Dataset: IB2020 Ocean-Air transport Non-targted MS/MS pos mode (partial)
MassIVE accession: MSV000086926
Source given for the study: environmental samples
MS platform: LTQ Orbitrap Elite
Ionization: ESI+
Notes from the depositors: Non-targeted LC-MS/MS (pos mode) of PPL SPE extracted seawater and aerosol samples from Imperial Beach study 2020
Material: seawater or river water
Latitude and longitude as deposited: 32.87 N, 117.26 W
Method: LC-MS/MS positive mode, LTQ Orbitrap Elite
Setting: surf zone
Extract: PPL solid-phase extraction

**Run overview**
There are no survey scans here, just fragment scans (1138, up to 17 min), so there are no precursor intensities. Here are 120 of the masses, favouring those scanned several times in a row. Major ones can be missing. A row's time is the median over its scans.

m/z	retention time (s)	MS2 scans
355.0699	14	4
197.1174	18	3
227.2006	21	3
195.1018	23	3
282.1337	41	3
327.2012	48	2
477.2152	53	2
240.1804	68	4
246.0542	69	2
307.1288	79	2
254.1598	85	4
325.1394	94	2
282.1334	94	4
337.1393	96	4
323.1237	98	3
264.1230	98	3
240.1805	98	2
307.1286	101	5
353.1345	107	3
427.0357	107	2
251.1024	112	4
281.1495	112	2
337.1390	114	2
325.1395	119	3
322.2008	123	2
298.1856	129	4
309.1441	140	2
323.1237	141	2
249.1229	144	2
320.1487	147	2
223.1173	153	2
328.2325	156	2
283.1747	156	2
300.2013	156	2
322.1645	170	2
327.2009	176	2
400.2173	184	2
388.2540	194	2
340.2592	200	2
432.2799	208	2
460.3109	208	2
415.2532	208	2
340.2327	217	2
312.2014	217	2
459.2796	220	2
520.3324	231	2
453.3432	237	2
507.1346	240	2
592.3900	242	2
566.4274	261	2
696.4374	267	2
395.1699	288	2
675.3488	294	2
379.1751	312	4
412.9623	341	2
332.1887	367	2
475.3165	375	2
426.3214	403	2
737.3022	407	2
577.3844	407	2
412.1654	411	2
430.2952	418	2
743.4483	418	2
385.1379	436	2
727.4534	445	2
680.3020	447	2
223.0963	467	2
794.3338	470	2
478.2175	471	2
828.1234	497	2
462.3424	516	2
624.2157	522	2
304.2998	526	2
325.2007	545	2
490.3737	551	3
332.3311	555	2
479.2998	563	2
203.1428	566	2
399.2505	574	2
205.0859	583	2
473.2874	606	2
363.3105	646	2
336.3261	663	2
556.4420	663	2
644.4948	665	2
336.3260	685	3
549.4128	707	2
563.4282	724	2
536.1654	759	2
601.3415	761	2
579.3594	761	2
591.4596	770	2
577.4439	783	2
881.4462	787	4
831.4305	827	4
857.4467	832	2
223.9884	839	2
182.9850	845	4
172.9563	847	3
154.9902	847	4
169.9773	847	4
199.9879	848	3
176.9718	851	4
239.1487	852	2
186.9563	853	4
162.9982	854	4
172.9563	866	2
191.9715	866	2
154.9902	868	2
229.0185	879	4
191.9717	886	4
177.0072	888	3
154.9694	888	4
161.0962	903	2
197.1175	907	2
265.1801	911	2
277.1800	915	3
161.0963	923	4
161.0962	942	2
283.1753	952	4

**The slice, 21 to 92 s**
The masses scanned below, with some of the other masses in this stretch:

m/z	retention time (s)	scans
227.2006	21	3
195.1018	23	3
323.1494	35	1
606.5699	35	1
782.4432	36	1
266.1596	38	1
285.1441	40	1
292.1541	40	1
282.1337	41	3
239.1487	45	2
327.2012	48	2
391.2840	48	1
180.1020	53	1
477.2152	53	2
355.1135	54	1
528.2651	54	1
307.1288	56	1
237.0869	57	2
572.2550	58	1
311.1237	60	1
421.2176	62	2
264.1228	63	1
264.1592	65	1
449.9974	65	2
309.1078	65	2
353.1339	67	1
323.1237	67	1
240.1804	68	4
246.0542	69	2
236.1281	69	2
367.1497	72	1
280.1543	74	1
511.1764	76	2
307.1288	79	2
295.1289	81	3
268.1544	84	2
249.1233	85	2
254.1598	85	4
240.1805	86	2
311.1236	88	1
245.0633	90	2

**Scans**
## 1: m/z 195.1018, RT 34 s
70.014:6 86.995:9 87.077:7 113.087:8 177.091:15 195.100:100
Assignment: Ion formula C11H15O3+; adduct and structure open. A better scan would help confirm this.

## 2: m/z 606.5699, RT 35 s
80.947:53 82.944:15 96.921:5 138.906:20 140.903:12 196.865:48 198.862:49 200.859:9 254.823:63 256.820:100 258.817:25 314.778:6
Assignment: Reads as inorganic or metal-containing ion.

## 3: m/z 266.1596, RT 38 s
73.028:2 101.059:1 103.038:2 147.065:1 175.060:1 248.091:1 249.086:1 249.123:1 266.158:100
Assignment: Likely formula C11H24NO6 ([M]+, ion C11H24NO6+). A better scan would help confirm this.
Peak formulas, by exact mass: 266.158 C11H24NO6+ (precursor); 147.065 C6H11O4+; 103.038 C4H7O3+; 101.059 C5H9O2+; 73.028 C3H5O2+
Possible structures for C11H24NO6 [M]+ (probability): C[N+](C)(C)CCOC1OC(CO)C(O)C(O)C1O, p=0.29; C[N+](C)(C)CCOCC1OC(O)C(O)C(O)C1O, p=0.03; other, p=0.68

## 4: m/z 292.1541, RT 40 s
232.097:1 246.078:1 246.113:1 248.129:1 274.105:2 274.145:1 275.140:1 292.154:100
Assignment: Ion formula C16H22NO4+; adduct and structure open. A better scan would help confirm this.

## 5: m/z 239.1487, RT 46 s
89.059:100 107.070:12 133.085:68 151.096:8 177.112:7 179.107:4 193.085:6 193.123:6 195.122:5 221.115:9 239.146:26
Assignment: Likely pentaethylene glycol, OCCOCCOCCOCCOCCO or a close isomer (C10H22O6, [M+H]+).
Peak formulas, by exact mass: 239.146 C10H23O6+ (precursor); 195.122 C8H19O5+ (loss of C2H4O); 177.112 C8H17O4+ (loss of C2H6O2); 151.096 C6H15O4+ (loss of C4H8O2); 133.085 C6H13O3+; 107.070 C4H11O3+; 89.059 C4H9O2+
Possible structures for C10H22O6 [M+H]+ (probability): pentaethylene glycol, OCCOCCOCCOCCOCCO, p=0.49; other, p=0.51

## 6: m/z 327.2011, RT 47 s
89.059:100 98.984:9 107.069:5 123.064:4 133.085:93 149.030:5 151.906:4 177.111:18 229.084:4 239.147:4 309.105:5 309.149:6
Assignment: Likely heptaethylene glycol, OCCOCCOCCOCCOCCOCCOCCO or a close isomer (C14H30O8, [M+H]+).
Peak formulas, by exact mass: 239.147 C10H23O6+ (loss of C4H8O2); 177.111 C8H17O4+; 133.085 C6H13O3+; 123.064 C4H11O4+; 107.069 C4H11O3+; 89.059 C4H9O2+
Possible structures for C14H30O8 [M+H]+ (probability): heptaethylene glycol, OCCOCCOCCOCCOCCOCCOCCO, p=0.42; other, p=0.58

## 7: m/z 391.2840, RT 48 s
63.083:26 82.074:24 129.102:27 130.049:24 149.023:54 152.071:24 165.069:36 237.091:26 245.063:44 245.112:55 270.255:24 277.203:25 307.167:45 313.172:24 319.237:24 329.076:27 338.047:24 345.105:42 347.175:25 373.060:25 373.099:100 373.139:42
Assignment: Small ions: 152.071 C8H10NO2+, 149.023 C8H5O3+, 129.102 C6H13N2O+. Often a marker: 149.023 (phthalate); isomers are possible. No confident formula. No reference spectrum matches.

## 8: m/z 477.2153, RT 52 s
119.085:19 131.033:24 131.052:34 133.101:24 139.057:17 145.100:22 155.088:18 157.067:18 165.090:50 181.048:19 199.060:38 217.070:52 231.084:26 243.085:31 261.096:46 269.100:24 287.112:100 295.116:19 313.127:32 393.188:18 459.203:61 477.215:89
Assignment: Precursor loses H2O to 459.203. Tentative formulas, best first: C22H37O9S+ 0.75. Assuming C22H37O9S+: fragments: 459.203 C22H35O8S+, 393.188 C21H29O7+, 313.127 C15H21O7+, 295.116 C15H19O6+, 287.112 C13H19O7+, 269.100 C13H17O6+, 261.096 C11H17O7+, 243.085 C11H15O6+, 217.070 C9H13O6+, 199.060 C9H11O5+, 181.048 C9H9O4+, 165.090 C10H13O2+, 157.067 C8H13OS+, 155.088 C9H15S+, 145.100 C11H13+, 139.057 C8H11S+, 133.101 C10H13+, 131.052 C6H11OS+, 131.033 C5H7O4+, 119.085 C9H11+. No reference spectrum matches.

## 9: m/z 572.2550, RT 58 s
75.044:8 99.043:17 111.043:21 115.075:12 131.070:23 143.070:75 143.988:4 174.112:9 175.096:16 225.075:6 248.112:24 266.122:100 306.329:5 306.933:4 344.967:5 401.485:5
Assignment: Tentative composition C23H42NO15+.
Peak formulas, by exact mass: 266.122 C10H20NO7+; 248.112 C10H18NO6+; 225.075 C11H13O5+; 175.096 C8H15O4+; 174.112 C8H16NO3+; 143.070 C7H11O3+; 131.070 C6H11O3+; 115.075 C6H11O2+; 111.043 C6H7O2+; 99.043 C5H7O2+; 75.044 C3H7O2+

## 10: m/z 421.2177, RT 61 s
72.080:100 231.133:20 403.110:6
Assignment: Small ions: 72.080 C4H10N+. Tentative formulas, best first: C18H33N2O9+ 0.41. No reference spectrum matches.

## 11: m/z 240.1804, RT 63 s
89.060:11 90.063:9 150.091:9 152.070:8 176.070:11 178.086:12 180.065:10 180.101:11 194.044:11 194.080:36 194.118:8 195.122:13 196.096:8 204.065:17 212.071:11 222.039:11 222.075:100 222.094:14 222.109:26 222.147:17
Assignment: Ion formula C10H26NO5+; adduct and structure open. A better scan would help confirm this.

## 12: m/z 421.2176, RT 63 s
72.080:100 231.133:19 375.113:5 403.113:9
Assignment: Small ions: 72.080 C4H10N+. Tentative formulas, best first: C18H33N2O9+ 0.26. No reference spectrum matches.

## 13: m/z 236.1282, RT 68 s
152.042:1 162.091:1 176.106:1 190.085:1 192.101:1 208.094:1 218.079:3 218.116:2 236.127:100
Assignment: Tentative composition C13H18NO3+.
Peak formulas, by exact mass: 236.127 C13H18NO3+ (precursor); 218.116 C13H16NO2+ (loss of H2O); 192.101 C11H14NO2+ (loss of C2H4O); 190.085 C11H12NO2+ (loss of C2H6O); 176.106 C11H14NO+ (loss of C2H4O2); 162.091 C10H12NO+ (loss of C3H6O2)

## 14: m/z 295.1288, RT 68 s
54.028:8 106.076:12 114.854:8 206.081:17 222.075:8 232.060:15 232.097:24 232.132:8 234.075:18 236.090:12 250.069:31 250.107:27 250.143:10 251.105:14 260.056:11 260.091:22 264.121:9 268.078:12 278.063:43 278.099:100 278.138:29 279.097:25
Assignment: Likely formula C14H15NO5 ([M+NH4]+, ion C14H19N2O5+).

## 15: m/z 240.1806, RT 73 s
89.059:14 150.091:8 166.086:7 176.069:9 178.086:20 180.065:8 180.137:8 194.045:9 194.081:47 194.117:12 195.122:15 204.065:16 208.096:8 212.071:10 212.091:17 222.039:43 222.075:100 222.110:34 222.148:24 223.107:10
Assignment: Ion formula C10H26NO5+; adduct and structure open. A better scan would help confirm this.

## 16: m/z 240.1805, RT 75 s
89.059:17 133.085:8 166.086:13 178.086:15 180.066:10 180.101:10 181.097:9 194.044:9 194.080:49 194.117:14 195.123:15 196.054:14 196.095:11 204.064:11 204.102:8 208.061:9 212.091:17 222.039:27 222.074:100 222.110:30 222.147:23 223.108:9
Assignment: Ion formula C10H26NO5+; adduct and structure open. A better scan would help confirm this.

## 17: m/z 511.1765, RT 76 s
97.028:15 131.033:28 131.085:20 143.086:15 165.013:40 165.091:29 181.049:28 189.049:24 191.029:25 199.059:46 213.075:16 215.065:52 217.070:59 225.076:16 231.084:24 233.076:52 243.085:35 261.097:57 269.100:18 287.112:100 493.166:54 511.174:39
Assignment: Small ions: 165.091 C10H13O2+, 131.085 C10H11+, 131.033 C5H7O4+, 97.028 C5H5O2+. No confident formula. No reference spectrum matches.

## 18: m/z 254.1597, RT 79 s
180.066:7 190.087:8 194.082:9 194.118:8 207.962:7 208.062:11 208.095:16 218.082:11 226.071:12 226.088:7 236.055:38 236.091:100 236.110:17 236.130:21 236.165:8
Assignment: Ion formula C10H24NO6+; adduct and structure open. A better scan would help confirm this.

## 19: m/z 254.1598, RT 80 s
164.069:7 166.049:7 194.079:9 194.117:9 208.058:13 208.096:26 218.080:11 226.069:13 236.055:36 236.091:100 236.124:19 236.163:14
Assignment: Ion formula C10H24NO6+; adduct and structure open. A better scan would help confirm this.

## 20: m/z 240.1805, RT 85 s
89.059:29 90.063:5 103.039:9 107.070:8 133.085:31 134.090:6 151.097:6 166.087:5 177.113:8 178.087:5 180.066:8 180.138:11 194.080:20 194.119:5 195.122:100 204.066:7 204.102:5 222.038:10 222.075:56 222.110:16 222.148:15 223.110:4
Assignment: Tentatively 3,6,9,12-Tetraoxatetradecan-1-ol, CCOCCOCCOCCOCCO (C10H22O5, [M+NH4]+).

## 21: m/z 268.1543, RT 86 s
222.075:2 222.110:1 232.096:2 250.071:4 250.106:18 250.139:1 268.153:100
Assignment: Ion formula C14H22NO4+; adduct and structure open. This ion alone may not settle the call.

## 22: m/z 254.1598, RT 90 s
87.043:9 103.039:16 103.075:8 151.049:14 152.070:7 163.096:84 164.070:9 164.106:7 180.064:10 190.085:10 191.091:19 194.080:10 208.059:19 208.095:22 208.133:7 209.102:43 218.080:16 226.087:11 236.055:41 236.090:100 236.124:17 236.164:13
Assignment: Ion formula C10H24NO6+; adduct and structure open. A better scan would help confirm this.

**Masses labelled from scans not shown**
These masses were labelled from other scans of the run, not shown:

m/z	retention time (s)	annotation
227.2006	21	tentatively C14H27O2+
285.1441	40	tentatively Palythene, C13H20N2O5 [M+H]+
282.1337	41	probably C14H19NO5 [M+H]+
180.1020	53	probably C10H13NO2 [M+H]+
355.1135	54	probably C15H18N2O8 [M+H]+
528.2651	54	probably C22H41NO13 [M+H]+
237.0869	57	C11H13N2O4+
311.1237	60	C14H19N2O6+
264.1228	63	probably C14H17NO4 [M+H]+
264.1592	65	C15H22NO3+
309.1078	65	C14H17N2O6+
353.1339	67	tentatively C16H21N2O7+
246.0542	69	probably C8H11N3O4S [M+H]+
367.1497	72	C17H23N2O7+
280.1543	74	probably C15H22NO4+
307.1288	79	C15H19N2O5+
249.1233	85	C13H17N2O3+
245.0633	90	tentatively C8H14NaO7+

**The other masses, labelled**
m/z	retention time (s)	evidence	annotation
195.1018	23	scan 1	probably C11H15O3+
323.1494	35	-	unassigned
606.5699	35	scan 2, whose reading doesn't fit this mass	unassigned
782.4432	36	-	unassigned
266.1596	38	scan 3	probably C11H24NO6 [M]+
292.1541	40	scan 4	probably C16H22NO4+
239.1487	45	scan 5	likely pentaethylene glycol or an isomer, C10H22O6 [M+H]+, usually a lab contaminant
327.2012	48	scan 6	likely heptaethylene glycol or an isomer, C14H30O8 [M+H]+, usually a lab contaminant
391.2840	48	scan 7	unassigned
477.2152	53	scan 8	unassigned
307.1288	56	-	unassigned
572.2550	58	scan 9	tentatively C23H42NO15+
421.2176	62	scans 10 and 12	unassigned
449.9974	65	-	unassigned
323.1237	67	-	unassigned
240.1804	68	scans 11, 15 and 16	probably C10H26NO5+
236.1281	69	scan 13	tentatively C13H18NO3+
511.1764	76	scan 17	unassigned
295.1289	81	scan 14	probably C14H15NO5 [M+NH4]+
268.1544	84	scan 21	probably C14H22NO4+
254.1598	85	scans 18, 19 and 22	probably C10H24NO6+
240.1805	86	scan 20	tentatively 3,6,9,12-Tetraoxatetradecan-1-ol, C10H22O5 [M+NH4]+, usually a lab contaminant
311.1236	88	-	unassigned